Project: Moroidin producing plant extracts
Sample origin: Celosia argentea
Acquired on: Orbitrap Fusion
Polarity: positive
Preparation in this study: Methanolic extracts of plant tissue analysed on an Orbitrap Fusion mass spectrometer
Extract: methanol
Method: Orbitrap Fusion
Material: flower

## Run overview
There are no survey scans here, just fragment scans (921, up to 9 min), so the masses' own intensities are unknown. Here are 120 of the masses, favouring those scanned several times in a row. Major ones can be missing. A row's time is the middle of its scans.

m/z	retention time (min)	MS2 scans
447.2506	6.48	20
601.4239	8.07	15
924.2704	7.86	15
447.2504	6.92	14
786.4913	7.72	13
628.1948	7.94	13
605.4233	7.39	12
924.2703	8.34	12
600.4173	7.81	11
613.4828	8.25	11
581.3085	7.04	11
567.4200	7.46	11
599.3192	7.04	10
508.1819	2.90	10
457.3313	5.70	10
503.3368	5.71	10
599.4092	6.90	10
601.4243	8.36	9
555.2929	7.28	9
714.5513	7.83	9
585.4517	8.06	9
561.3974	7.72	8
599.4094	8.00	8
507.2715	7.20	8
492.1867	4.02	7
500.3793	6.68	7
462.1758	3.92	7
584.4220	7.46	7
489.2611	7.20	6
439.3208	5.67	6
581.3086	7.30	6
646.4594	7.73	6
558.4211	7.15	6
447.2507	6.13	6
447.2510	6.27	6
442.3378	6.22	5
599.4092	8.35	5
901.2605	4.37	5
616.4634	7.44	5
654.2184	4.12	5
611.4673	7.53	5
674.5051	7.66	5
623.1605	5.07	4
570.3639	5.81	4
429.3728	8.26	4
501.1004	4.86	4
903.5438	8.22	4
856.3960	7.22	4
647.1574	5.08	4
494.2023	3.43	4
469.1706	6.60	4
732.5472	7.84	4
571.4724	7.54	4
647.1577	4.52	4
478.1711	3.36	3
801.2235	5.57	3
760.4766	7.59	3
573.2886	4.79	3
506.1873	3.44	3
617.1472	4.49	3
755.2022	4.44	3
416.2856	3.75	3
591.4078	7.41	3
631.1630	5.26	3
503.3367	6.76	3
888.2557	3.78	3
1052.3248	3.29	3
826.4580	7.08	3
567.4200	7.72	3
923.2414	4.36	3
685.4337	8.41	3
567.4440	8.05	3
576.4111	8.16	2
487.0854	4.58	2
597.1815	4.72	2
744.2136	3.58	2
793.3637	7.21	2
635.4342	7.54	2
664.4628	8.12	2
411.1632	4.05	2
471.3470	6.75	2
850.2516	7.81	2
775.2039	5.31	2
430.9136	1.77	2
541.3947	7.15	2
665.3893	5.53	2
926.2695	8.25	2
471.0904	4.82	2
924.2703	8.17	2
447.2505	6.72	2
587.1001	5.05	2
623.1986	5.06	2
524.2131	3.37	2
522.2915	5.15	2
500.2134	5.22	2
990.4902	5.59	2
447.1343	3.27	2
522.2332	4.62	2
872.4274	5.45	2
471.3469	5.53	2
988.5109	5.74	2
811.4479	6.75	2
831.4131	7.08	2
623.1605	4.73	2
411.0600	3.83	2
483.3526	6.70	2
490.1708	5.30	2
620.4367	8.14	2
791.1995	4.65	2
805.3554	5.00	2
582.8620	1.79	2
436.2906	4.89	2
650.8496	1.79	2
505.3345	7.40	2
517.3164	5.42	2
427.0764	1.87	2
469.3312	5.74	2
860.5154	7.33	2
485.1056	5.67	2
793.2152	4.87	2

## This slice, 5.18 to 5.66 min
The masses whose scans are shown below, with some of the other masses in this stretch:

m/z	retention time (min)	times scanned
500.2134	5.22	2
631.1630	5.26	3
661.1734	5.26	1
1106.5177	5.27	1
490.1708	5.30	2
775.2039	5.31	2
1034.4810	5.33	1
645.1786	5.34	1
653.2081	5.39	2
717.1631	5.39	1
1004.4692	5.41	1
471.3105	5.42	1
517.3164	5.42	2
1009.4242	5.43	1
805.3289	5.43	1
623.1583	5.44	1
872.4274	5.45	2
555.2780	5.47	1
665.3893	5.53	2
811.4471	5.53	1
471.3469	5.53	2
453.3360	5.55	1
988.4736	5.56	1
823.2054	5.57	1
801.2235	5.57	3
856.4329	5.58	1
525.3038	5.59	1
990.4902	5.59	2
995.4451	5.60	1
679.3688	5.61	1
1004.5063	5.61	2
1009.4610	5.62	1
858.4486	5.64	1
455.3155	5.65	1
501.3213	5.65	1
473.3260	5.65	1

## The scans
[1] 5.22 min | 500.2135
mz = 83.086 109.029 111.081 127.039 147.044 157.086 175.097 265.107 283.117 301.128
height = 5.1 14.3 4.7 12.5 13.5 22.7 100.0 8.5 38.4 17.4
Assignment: Tentative formulas, best first: C23H34NO11+ 0.60. Top candidate: [M+NH4]+ of C23H30O11. If C23H34NO11+: peaks explained: 301.128 C14H21O7+, 283.117 C14H19O6+, 265.107 C14H17O5+, 175.097 C8H15O4+, 157.086 C8H13O3+, 147.044 C9H7O2+, 127.039 C6H7O3+, 111.081 C7H11O+, 109.029 C6H5O2+, 83.086 C6H11+. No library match.

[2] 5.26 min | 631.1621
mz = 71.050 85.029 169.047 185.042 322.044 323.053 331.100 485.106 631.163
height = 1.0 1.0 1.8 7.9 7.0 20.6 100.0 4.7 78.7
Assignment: Ion C28H32NaO15+, likely [M+Na]+ of C28H32O15; structure open. Estimated probability 0.99. Likely class: Flavonoids.
Structure candidates for C28H32O15 [M+Na]+, most likely first: COc1ccc(-c2oc3cc(OC4OC(CO)C(O)C(O)C4OC4OC(C)C(O)C(O)C4O)cc(O)c3c(=O)c2O)cc1 0.10; none of these 0.90
Peak assignments: 631.163 = C28H32NaO15+ precursor; 485.106 = C22H22NaO11+; 331.100 = C12H20NaO9+; 323.053 = C16H12NaO6+; 185.042 = C6H10NaO5+

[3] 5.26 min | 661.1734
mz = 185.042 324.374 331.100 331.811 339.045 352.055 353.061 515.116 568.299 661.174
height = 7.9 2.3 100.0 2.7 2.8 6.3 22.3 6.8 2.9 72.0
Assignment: Ion C29H34NaO16+, likely [M+Na]+ of C29H34O16; structure open. Estimated probability 0.99. Likely class: Flavonoids.
Structure candidates for C29H34O16 [M+Na]+, most likely first: Ombuoside, COc1cc(O)c2c(=O)c(OC3OC(COC4OC(C)C(O)C(O)C4O)C(O)C(O)C3O)c(-c3ccc(OC)c(O)c3)oc2c1 0.13; Rhamnazin 3-rutinoside, COc1cc(O)c2c(=O)c(OC3OC(COC4OC(C)C(O)C(O)C4O)C(O)C(O)C3O)c(-c3ccc(O)c(OC)c3)oc2c1 0.07; none of these 0.80
Peak assignments: 661.174 = C29H34NaO16+ precursor; 515.116 = C23H24NaO12+; 331.100 = C12H20NaO9+; 185.042 = C6H10NaO5+

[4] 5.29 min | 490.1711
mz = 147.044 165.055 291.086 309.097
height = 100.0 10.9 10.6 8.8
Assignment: Ion C24H28NO10+, likely [M+NH4]+ of C24H24O10; structure open. Estimated probability 0.99. Likely class: Cinnamic acids and derivatives.
Structure candidates for C24H24O10 [M+NH4]+, most likely first: O=C(C=Cc1ccc(O)cc1)OCC1OC(OC(=O)C=Cc2ccc(O)cc2)C(O)C(O)C1O 0.13; O=C(C=Cc1ccc(O)cc1)OC1OC(CO)C(OC(=O)C=Cc2ccc(O)cc2)C(O)C1O 0.07; none of these 0.80
Peak assignments: 309.097 = C15H17O7+; 291.086 = C15H15O6+; 165.055 = C9H9O3+; 147.044 = C9H7O2+

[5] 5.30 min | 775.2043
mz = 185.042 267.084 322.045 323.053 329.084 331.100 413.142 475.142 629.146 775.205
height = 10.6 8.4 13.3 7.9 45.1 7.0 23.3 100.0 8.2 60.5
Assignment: Ion C34H40NaO19+, likely [M+Na]+ of C34H40O19; structure open. Estimated probability 0.98. Likely class: Flavonoids.
Structure candidates for C34H40O19 [M+Na]+, most likely first: COc1cc(O)c2c(=O)c(OC3OC(COC(=O)CC(C)(O)CC(=O)O)C(OC4OC(C)C(O)C(O)C4O)C(O)C3O)c(-c3ccc(O)cc3)oc2c1 0.15; Oxytroflavoside A, COc1cc(O)c2c(=O)c(OC3OC(COC(=O)CC(C)(O)CC(=O)O)C(O)C(O)C3OC3OC(C)C(O)C(O)C3O)c(-c3ccc(O)cc3)oc2c1 0.11; none of these 0.74
Peak assignments: 775.205 = C34H40NaO19+ precursor; 629.146 = C28H30NaO15+; 475.142 = C18H28NaO13+; 413.142 = C17H26NaO10+; 331.100 = C12H20NaO9+; 329.084 = C12H18NaO9+; 323.053 = C16H12NaO6+; 322.045 = C16H11NaO6+•; 267.084 = C11H16NaO6+; 185.042 = C6H10NaO5+

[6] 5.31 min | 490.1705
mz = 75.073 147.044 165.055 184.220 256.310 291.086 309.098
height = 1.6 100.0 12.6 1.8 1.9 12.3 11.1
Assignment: Ion C24H28NO10+, likely [M+NH4]+ of C24H24O10; structure open. Estimated probability 0.98. Likely class: Cinnamic acids and derivatives.
Structure candidates for C24H24O10 [M+NH4]+, most likely first: O=C(C=Cc1ccc(O)cc1)OCC1OC(OC(=O)C=Cc2ccc(O)cc2)C(O)C(O)C1O 0.13; O=C(C=Cc1ccc(O)cc1)OC1OC(CO)C(OC(=O)C=Cc2ccc(O)cc2)C(O)C1O 0.07; none of these 0.80
Peak assignments: 309.098 = C15H17O7+; 291.086 = C15H15O6+; 165.055 = C9H9O3+; 147.044 = C9H7O2+

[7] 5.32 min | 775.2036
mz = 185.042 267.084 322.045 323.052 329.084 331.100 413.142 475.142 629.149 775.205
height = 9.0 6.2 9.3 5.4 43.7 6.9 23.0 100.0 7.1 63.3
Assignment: Ion C34H40NaO19+, likely [M+Na]+ of C34H40O19; structure open. Estimated probability 0.98. Likely class: Flavonoids.
Structure candidates for C34H40O19 [M+Na]+, most likely first: COc1cc(O)c2c(=O)c(OC3OC(COC(=O)CC(C)(O)CC(=O)O)C(OC4OC(C)C(O)C(O)C4O)C(O)C3O)c(-c3ccc(O)cc3)oc2c1 0.15; Oxytroflavoside A, COc1cc(O)c2c(=O)c(OC3OC(COC(=O)CC(C)(O)CC(=O)O)C(O)C(O)C3OC3OC(C)C(O)C(O)C3O)c(-c3ccc(O)cc3)oc2c1 0.11; none of these 0.74
Peak assignments: 775.205 = C34H40NaO19+ precursor; 629.149 = C28H30NaO15+; 475.142 = C18H28NaO13+; 413.142 = C17H26NaO10+; 331.100 = C12H20NaO9+; 329.084 = C12H18NaO9+; 323.052 = C16H12NaO6+; 267.084 = C11H16NaO6+; 185.042 = C6H10NaO5+

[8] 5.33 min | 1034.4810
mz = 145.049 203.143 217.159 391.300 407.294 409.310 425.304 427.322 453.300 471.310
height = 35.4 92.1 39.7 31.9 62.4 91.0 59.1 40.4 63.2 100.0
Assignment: Ion C48H76NO23+, likely [M+NH4]+ of C48H72O23; structure open. Estimated probability 0.98.
Peak assignments: 471.310 = C29H43O5+; 453.300 = C29H41O4+; 427.322 = C28H43O3+; 425.304 = C28H41O3+; 409.310 = C28H41O2+; 407.294 = C28H39O2+; 391.300 = C28H39O+; 217.159 = C15H21O+; 203.143 = C14H19O+; 145.049 = C6H9O4+

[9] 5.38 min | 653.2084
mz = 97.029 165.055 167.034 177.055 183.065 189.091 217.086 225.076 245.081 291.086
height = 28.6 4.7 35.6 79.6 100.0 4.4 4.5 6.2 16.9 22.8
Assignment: [M+H]+ of C30H36O16; a weak lead is COc1cc(C=CC(=O)OCC2(O)COC(OC3C(Oc4cc(O)c(C(C)=O)c(OC)c4)OC(CO)C(O)C3O)C2O)ccc1O or something close to it. Estimated probability 0.51. Likely class: Organooxygen compounds.
Structure candidates for C30H36O16 [M+H]+, most likely first: COc1cc(C=CC(=O)OCC2(O)COC(OC3C(Oc4cc(O)c(C(C)=O)c(OC)c4)OC(CO)C(O)C3O)C2O)ccc1O 0.22; COc1cc(C=CC(=O)OCC2(O)COC(OCC3OC(Oc4cc(O)c(C(C)=O)c(OC)c4)C(O)C(O)C3O)C2O)ccc1O (in silico) 0.09; none of these 0.69
Peak assignments: 291.086 = C15H15O6+; 245.081 = C14H13O4+; 225.076 = C11H13O5+; 217.086 = C13H13O3+; 189.091 = C12H13O2+; 183.065 = C9H11O4+; 177.055 = C10H9O3+; 167.034 = C8H7O4+; 165.055 = C9H9O3+; 97.029 = C5H5O2+

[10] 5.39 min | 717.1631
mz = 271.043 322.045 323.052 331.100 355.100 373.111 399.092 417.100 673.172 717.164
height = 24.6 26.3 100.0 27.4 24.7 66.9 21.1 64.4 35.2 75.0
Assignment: Ion C31H34NaO18+, likely [M+Na]+ of C31H34O18; structure open. Estimated probability 0.99.
Structure candidates for C31H34O18 [M+Na]+, most likely first: COc1cc(O)c2c(=O)c(OC3OC(COC(=O)CC(=O)O)C(O)C(O)C3OC3OC(C)C(O)C(O)C3O)c(-c3ccc(O)cc3)oc2c1 (in silico) 0.05; COc1ccc(-c2oc3cc(O)cc(O)c3c(=O)c2OC2OC(COC(=O)CC(=O)O)C(O)C(O)C2OC2OC(C)C(O)C(O)C2O)cc1 (in silico) 0.05; none of these 0.90
Peak assignments: 717.164 = C31H34NaO18+ precursor; 417.100 = C15H22NaO12+; 399.092 = C17H19O11+; 373.111 = C14H22NaO10+; 355.100 = C14H20NaO9+; 331.100 = C12H20NaO9+; 323.052 = C16H12NaO6+; 322.045 = C16H11NaO6+•; 271.043 = C9H12NaO8+

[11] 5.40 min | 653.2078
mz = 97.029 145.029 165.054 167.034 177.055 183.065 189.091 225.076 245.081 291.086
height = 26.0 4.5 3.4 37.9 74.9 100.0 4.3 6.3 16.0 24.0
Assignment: [M+H]+ of C30H36O16; a weak lead is COc1cc(C=CC(=O)OCC2(O)COC(OC3C(Oc4cc(O)c(C(C)=O)c(OC)c4)OC(CO)C(O)C3O)C2O)ccc1O or something close to it. Estimated probability 0.51. Likely class: Organooxygen compounds.
Structure candidates for C30H36O16 [M+H]+, most likely first: COc1cc(C=CC(=O)OCC2(O)COC(OC3C(Oc4cc(O)c(C(C)=O)c(OC)c4)OC(CO)C(O)C3O)C2O)ccc1O 0.22; COc1cc(C=CC(=O)OCC2(O)COC(OCC3OC(Oc4cc(O)c(C(C)=O)c(OC)c4)C(O)C(O)C3O)C2O)ccc1O (in silico) 0.09; none of these 0.69
Peak assignments: 291.086 = C15H15O6+; 245.081 = C14H13O4+; 225.076 = C11H13O5+; 189.091 = C12H13O2+; 183.065 = C9H11O4+; 177.055 = C10H9O3+; 167.034 = C8H7O4+; 145.029 = C9H5O2+; 97.029 = C5H5O2+

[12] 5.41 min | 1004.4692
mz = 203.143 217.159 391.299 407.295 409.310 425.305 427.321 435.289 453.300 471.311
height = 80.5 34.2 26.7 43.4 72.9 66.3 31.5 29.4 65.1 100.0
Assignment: Ion C47H74NO22+, likely [M+NH4]+ of C47H70O22; structure open. Estimated probability 0.98.
Peak assignments: 471.311 = C29H43O5+; 453.300 = C29H41O4+; 435.289 = C29H39O3+; 427.321 = C28H43O3+; 425.305 = C28H41O3+; 409.310 = C28H41O2+; 407.295 = C28H39O2+; 391.299 = C28H39O+; 217.159 = C15H21O+; 203.143 = C14H19O+

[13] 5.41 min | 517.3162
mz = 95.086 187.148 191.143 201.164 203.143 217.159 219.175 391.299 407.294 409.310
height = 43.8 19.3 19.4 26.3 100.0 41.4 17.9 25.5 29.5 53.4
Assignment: Ion C30H45O7+, likely [M+H]+ of C30H44O7; structure open. Estimated probability 0.96.
Peak assignments: 409.310 = C28H41O2+; 407.294 = C28H39O2+; 391.299 = C28H39O+; 219.175 = C15H23O+; 217.159 = C15H21O+; 203.143 = C14H19O+; 201.164 = C15H21+; 191.143 = C13H19O+; 187.148 = C14H19+; 95.086 = C7H11+

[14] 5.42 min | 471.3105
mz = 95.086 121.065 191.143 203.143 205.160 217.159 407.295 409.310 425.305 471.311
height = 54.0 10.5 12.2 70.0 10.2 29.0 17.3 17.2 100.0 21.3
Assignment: The ion is C29H43O5+. Estimated probability 1.00.
Peak assignments: 471.311 = C29H43O5+ precursor; 425.305 = C28H41O3+ (loss of CH2O2); 409.310 = C28H41O2+ (loss of CH2O3); 407.295 = C28H39O2+ (loss of CH2O2 + H2O); 217.159 = C15H21O+; 205.160 = C14H21O+; 203.143 = C14H19O+; 191.143 = C13H19O+; 121.065 = C8H9O+; 95.086 = C7H11+

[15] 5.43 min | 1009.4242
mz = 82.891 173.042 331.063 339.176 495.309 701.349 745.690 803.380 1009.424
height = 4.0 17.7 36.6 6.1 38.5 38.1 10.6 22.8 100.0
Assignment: Appears at about the same time as scan 12, and together they fit one molecule, C47H70O22, as [M+NH4]+ there and [M+Na]+ here. The ion is then C47H70NaO22+.

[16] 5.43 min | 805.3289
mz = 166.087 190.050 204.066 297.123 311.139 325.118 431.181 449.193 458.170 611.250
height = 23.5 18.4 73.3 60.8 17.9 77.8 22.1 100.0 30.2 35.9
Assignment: Ion C41H49N4O13+, likely [M+H]+ of C41H48N4O13; structure open. Estimated probability 0.99. Likely class: Tetrapyrroles and derivatives.
Structure candidates for C41H48N4O13 [M+H]+, most likely first: Ep-PxB-5, C=CC1=C(C)C(=Cc2[nH]c(C3c4[nH]c(Cc5[nH]c(C=O)c(C)c5CCOC5OC(CO)C(O)C(O)C5O)c(C)c4C(=O)C3C(=O)OC)c(CCC(=O)O)c2C)NC1=O 0.26; none of these 0.74
Peak assignments: 458.170 = C26H24N3O5+; 449.193 = C22H29N2O8+; 325.118 = C18H17N2O4+; 311.139 = C18H19N2O3+; 297.123 = C17H17N2O3+; 204.066 = C11H10NO3+; 190.050 = C10H8NO3+; 166.087 = C9H12NO2+

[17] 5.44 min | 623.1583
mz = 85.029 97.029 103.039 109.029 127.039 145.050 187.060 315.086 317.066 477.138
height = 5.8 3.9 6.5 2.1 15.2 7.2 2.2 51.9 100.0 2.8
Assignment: [M+H]+ of C28H30O16; a weak lead is COc1cc(-c2oc3cc(O)cc(O)c3c(=O)c2OC2OC(COC(=O)CC(C)(O)CC(=O)O)C(O)C(O)C2O)ccc1O or something close to it. Estimated probability 0.52.
Peak assignments: 317.066 = C16H13O7+; 315.086 = C17H15O6+; 145.050 = C6H9O4+; 127.039 = C6H7O3+; 103.039 = C4H7O3+; 85.029 = C4H5O2+

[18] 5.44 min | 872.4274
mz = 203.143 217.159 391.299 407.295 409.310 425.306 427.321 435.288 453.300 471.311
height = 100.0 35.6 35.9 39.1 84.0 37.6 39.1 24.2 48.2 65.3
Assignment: Ion C42H66NO18+, likely [M+NH4]+ of C42H62O18; structure open. Estimated probability 0.98.
Peak assignments: 471.311 = C29H43O5+; 453.300 = C29H41O4+; 427.321 = C28H43O3+; 425.306 = C28H41O3+; 409.310 = C28H41O2+; 407.295 = C28H39O2+; 391.299 = C28H39O+; 217.159 = C15H21O+; 203.143 = C14H19O+

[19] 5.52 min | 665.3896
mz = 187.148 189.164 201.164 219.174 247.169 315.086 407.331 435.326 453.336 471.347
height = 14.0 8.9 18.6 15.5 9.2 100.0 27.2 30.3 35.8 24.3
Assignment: [M+H]+ of C36H56O11; a weak lead is CC1(C)CCC2(C(=O)O)CCC3(C)C(=CCC4C5(C)CC(O)C(OC6OC(C(=O)O)C(O)C(O)C6O)C(C)(CO)C5CCC43C)C2C1 or something close to it. Estimated probability 0.52.
Peak assignments: 471.347 = C30H47O4+; 453.336 = C30H45O3+; 435.326 = C30H43O2+; 407.331 = C29H43O+; 315.086 = C17H15O6+; 247.169 = C16H23O2+; 219.174 = C15H23O+; 201.164 = C15H21+; 189.164 = C14H21+; 187.148 = C14H19+

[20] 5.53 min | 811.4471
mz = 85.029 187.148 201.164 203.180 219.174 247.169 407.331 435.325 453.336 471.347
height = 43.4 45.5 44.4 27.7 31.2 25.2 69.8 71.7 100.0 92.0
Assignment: Ion C42H67O15+, likely [M+H]+ of C42H66O15; structure open. Estimated probability 0.99.
Peak assignments: 471.347 = C30H47O4+; 453.336 = C30H45O3+; 435.325 = C30H43O2+; 407.331 = C29H43O+; 247.169 = C16H23O2+; 219.174 = C15H23O+; 203.180 = C15H23+; 201.164 = C15H21+; 187.148 = C14H19+; 85.029 = C4H5O2+

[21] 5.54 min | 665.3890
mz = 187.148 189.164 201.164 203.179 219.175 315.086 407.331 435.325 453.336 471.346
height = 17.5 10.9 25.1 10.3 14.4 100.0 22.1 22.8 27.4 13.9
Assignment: [M+H]+ of C36H56O11; a weak lead is CC1(C)CCC2(C(=O)O)CCC3(C)C(=CCC4C5(C)CC(O)C(OC6OC(C(=O)O)C(O)C(O)C6O)C(C)(CO)C5CCC43C)C2C1 or something close to it. Estimated probability 0.52.
Peak assignments: 471.346 = C30H47O4+; 453.336 = C30H45O3+; 435.325 = C30H43O2+; 407.331 = C29H43O+; 315.086 = C17H15O6+; 219.175 = C15H23O+; 203.179 = C15H23+; 201.164 = C15H21+; 189.164 = C14H21+; 187.148 = C14H19+

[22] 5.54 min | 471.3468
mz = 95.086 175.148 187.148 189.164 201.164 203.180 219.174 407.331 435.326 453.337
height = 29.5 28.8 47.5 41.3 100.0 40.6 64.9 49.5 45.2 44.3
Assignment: The ion is C30H47O4+. Estimated probability 1.00. Likely class: Prenol lipids.
Peak assignments: 453.337 = C30H45O3+ (loss of H2O); 435.326 = C30H43O2+ (loss of 2 H2O); 407.331 = C29H43O+ (loss of CH2O2 + H2O); 219.174 = C15H23O+; 203.180 = C15H23+; 201.164 = C15H21+; 189.164 = C14H21+; 187.148 = C14H19+; 175.148 = C13H19+; 95.086 = C7H11+

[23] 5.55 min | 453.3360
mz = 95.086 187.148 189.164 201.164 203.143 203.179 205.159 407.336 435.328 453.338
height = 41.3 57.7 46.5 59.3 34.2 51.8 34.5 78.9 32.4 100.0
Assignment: The ion is C30H45O3+. Estimated probability 1.00.
Peak assignments: 453.338 = C30H45O3+ precursor; 205.159 = C14H21O+; 203.179 = C15H23+; 203.143 = C14H19O+; 201.164 = C15H21+; 189.164 = C14H21+; 187.148 = C14H19+; 95.086 = C7H11+

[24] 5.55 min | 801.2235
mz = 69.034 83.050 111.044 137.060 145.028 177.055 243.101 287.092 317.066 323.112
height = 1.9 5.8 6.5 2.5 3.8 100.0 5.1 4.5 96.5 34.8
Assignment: The ion is C38H41O19+. Estimated probability 0.99. Likely class: Flavonoids.
Peak assignments: 323.112 = C16H19O7+; 317.066 = C16H13O7+; 287.092 = C16H15O5+; 177.055 = C10H9O3+; 111.044 = C6H7O2+; 83.050 = C5H7O+

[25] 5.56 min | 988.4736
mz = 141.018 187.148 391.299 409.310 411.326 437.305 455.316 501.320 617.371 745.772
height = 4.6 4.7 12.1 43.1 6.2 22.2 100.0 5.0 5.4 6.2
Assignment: Tentative composition C47H74NO21+. Estimated probability 0.86.
Peak assignments: 455.316 = C29H43O4+; 437.305 = C29H41O3+; 411.326 = C28H43O2+; 409.310 = C28H41O2+; 391.299 = C28H39O+; 187.148 = C14H19+; 141.018 = C6H5O4+

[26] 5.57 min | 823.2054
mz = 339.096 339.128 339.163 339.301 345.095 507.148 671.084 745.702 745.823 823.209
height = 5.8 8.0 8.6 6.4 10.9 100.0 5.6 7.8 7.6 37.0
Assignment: Ion C38H40NaO19+, likely [M+Na]+ of C38H40O19; structure open. Estimated probability 0.73. Likely class: Flavonoids.
Peak assignments: 823.209 = C38H40NaO19+ precursor; 671.084 = C28H24NaO18+; 507.148 = C22H28NaO12+; 345.095 = C16H18NaO7+; 339.128 = C13H23O10+

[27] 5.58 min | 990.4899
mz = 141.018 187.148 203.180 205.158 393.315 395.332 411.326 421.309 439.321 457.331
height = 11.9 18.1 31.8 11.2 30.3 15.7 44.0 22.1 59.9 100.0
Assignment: Ion C47H76NO21+, likely [M+NH4]+ of C47H72O21; structure open. Estimated probability 0.99.
Peak assignments: 457.331 = C29H45O4+; 439.321 = C29H43O3+; 421.309 = C29H41O2+; 411.326 = C28H43O2+; 395.332 = C28H43O+; 393.315 = C28H41O+; 205.158 = C14H21O+; 203.180 = C15H23+; 187.148 = C14H19+; 141.018 = C6H5O4+

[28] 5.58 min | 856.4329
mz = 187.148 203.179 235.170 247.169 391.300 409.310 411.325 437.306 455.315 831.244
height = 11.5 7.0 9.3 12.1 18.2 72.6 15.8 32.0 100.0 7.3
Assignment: Ion C42H66NO17+, likely [M+NH4]+ of C42H62O17; structure open. Estimated probability 0.94.
Peak assignments: 455.315 = C29H43O4+; 437.306 = C29H41O3+; 409.310 = C28H41O2+; 391.300 = C28H39O+; 247.169 = C16H23O2+; 235.170 = C15H23O2+; 203.179 = C15H23+; 187.148 = C14H19+

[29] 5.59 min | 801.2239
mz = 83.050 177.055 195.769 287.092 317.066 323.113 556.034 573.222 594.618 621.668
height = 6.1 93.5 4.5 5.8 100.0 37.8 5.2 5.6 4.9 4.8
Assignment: Appears at about the same time as scan 26, and together they fit one molecule, C38H40O19, as [M+Na]+ there and [M+H]+ here. So this ion is probably C38H41O19+.
Structure candidates for C38H40O19 [M+H]+, most likely first: COc1cc(C=CC(=O)OC2C(C)OC(OCC3OC(Oc4c(-c5ccc(O)c(OC)c5)oc5cc(O)cc(O)c5c4=O)C(O)C(O)C3O)C(O)C2O)ccc1O (in silico) 0.12; COc1cc(C=CC(=O)OCC2OC(Oc3c(-c4ccc(O)c(OC)c4)oc4cc(O)cc(O)c4c3=O)C(OC3OC(C)C(O)C(O)C3O)C(O)C2O)ccc1O 0.03; COc1cc(C=CC(=O)OC2C(OCC3OC(Oc4c(-c5ccc(O)c(OC)c5)oc5cc(O)cc(O)c5c4=O)C(O)C(O)C3O)OC(C)C(O)C2O)ccc1O (in silico) 0.03; none of these 0.82
Peak assignments: 323.113 = C16H19O7+; 317.066 = C16H13O7+; 287.092 = C16H15O5+; 177.055 = C10H9O3+; 83.050 = C5H7O+

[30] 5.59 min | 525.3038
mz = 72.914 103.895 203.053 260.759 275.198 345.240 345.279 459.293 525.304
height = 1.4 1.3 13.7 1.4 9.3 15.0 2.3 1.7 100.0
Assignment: Ion C26H46NaO9+, likely [M+Na]+ of C26H46O9; structure open. Estimated probability 0.97. Likely class: Prenol lipids.
Peak assignments: 525.304 = C26H46NaO9+ precursor; 459.293 = C22H44NaO8+ (loss of C4H2O); 345.279 = C23H37O2+; 345.240 = C20H34NaO3+; 275.198 = C16H28NaO2+; 203.053 = C6H12NaO6+

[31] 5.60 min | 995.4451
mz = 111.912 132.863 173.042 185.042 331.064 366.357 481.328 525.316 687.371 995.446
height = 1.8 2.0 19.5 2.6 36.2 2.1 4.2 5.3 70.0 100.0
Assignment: Elutes with scan 27, and together they fit one molecule, C47H72O21, as [M+NH4]+ there and [M+Na]+ here. So this ion is probably C47H72NaO21+.
Peak assignments: 995.446 = C47H72NaO21+ precursor; 687.371 = C36H56NaO11+; 481.328 = C29H46NaO4+; 331.064 = C11H16NaO10+; 173.042 = C5H10NaO5+

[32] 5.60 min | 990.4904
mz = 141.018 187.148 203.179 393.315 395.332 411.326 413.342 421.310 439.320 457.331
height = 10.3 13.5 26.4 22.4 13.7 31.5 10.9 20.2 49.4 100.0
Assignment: Ion C47H76NO21+, likely [M+NH4]+ of C47H72O21; structure open. Estimated probability 0.99.
Peak assignments: 457.331 = C29H45O4+; 439.320 = C29H43O3+; 421.310 = C29H41O2+; 413.342 = C28H45O2+; 411.326 = C28H43O2+; 395.332 = C28H43O+; 393.315 = C28H41O+; 203.179 = C15H23+; 187.148 = C14H19+; 141.018 = C6H5O4+

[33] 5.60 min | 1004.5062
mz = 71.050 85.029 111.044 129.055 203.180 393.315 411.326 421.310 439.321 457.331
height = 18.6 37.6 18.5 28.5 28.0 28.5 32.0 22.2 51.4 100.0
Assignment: Ion C48H78NO21+, likely [M+NH4]+ of C48H74O21; structure open. Estimated probability 0.95.
Peak assignments: 457.331 = C29H45O4+; 439.321 = C29H43O3+; 421.310 = C29H41O2+; 411.326 = C28H43O2+; 393.315 = C28H41O+; 203.180 = C15H23+; 129.055 = C6H9O3+; 111.044 = C6H7O2+; 85.029 = C4H5O2+; 71.050 = C4H7O+

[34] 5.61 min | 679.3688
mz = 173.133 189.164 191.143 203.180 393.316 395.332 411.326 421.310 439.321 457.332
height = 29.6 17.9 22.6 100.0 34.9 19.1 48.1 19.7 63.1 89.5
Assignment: Ion C36H55O12+, likely [M+H]+ of C36H54O12; structure open. Estimated probability 0.97.
Peak assignments: 457.332 = C29H45O4+; 439.321 = C29H43O3+; 421.310 = C29H41O2+; 411.326 = C28H43O2+; 395.332 = C28H43O+; 393.316 = C28H41O+; 203.180 = C15H23+; 191.143 = C13H19O+; 189.164 = C14H21+; 173.133 = C13H17+

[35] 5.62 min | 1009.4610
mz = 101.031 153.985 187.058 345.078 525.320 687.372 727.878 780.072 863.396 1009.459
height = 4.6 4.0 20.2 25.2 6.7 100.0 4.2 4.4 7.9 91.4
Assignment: Appears at about the same time as scan 33, and the two masses fit one molecule, C48H74O21, as [M+NH4]+ there and [M+Na]+ here. That would make the ion C48H74NaO21+.
Peak assignments: 1009.459 = C48H74NaO21+ precursor; 687.372 = C36H56NaO11+; 345.078 = C12H18NaO10+; 187.058 = C6H12NaO5+

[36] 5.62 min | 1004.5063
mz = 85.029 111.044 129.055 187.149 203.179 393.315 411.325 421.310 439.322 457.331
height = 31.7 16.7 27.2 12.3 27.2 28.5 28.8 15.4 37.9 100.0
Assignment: Ion C48H78NO21+, likely [M+NH4]+ of C48H74O21; structure open. Estimated probability 0.98.
Peak assignments: 457.331 = C29H45O4+; 439.322 = C29H43O3+; 421.310 = C29H41O2+; 393.315 = C28H41O+; 203.179 = C15H23+; 187.149 = C14H19+; 129.055 = C6H9O3+; 111.044 = C6H7O2+; 85.029 = C4H5O2+

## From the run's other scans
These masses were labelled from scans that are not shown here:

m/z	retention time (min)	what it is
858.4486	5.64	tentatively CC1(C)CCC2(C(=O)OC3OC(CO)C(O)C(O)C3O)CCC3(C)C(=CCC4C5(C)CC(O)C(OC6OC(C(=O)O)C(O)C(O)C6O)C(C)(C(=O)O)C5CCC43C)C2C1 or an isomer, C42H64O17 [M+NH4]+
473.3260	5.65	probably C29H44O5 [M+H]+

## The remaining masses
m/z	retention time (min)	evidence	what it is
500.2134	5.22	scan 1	not assigned
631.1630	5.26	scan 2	probably C28H32O15 [M+Na]+
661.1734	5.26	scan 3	probably C29H34O16 [M+Na]+
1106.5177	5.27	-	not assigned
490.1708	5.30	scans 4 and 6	probably C24H24O10 [M+NH4]+
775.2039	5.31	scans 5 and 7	probably C34H40O19 [M+Na]+
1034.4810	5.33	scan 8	probably C48H72O23 [M+NH4]+
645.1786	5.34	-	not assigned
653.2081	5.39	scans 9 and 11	tentatively COc1cc(C=CC(=O)OCC2(O)COC(OC3C(Oc4cc(O)c(C(C)=O)c(OC)c4)OC(CO)C(O)C3O)C2O)ccc1O or an isomer, C30H36O16 [M+H]+
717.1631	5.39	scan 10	probably C31H34O18 [M+Na]+
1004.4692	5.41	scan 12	probably C47H70O22 [M+NH4]+
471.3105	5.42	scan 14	C29H43O5+
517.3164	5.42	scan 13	probably C30H44O7 [M+H]+
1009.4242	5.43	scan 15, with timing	probably [M+Na]+ of the molecule that gives 1004.4692 (C47H70O22)
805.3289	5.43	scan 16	probably C41H48N4O13 [M+H]+
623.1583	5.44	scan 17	tentatively COc1cc(-c2oc3cc(O)cc(O)c3c(=O)c2OC2OC(COC(=O)CC(C)(O)CC(=O)O)C(O)C(O)C2O)ccc1O or an isomer, C28H30O16 [M+H]+
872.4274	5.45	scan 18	probably C42H62O18 [M+NH4]+
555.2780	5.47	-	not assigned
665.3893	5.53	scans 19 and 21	tentatively CC1(C)CCC2(C(=O)O)CCC3(C)C(=CCC4C5(C)CC(O)C(OC6OC(C(=O)O)C(O)C(O)C6O)C(C)(CO)C5CCC43C)C2C1 or an isomer, C36H56O11 [M+H]+
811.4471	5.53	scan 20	probably C42H66O15 [M+H]+
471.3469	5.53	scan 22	C30H47O4+
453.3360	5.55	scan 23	C30H45O3+
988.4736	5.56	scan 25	tentatively C47H74NO21+
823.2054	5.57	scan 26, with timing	probably [M+Na]+ of the molecule that gives 801.2235 (C38H40O19)
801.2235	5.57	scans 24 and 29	probably C38H40O19 [M+H]+
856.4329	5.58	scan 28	probably C42H62O17 [M+NH4]+
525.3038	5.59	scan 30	probably C26H46O9 [M+Na]+
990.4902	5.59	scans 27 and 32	probably C47H72O21 [M+NH4]+
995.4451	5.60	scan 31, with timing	probably [M+Na]+ of the molecule that gives 990.4902 (C47H72O21)
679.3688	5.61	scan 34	probably C36H54O12 [M+H]+
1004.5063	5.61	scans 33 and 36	probably C48H74O21 [M+NH4]+
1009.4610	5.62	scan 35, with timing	probably [M+Na]+ of the molecule that gives 1004.5063 (C48H74O21)
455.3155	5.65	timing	probably [M+H-H2O]+ of the molecule that gives 473.3260 (C29H44O5)
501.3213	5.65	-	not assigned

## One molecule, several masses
- At 5.41 min, 2 masses probably come from one molecule, C47H70O22: 1004.4692 [M+NH4]+ and 1009.4242 [M+Na]+.
- At 5.57 min, 2 masses probably come from one molecule, C38H40O19: 801.2235 [M+H]+ and 823.2054 [M+Na]+.
- At 5.59 min, 2 masses probably come from one molecule, C47H72O21: 990.4902 [M+NH4]+ and 995.4451 [M+Na]+.
- At 5.61 min, 2 masses probably come from one molecule, C48H74O21: 1004.5063 [M+NH4]+ and 1009.4610 [M+Na]+.
- At 5.65 min, 2 masses probably come from one molecule, C29H44O5: 473.3260 [M+H]+ and 455.3155 [M+H-H2O]+.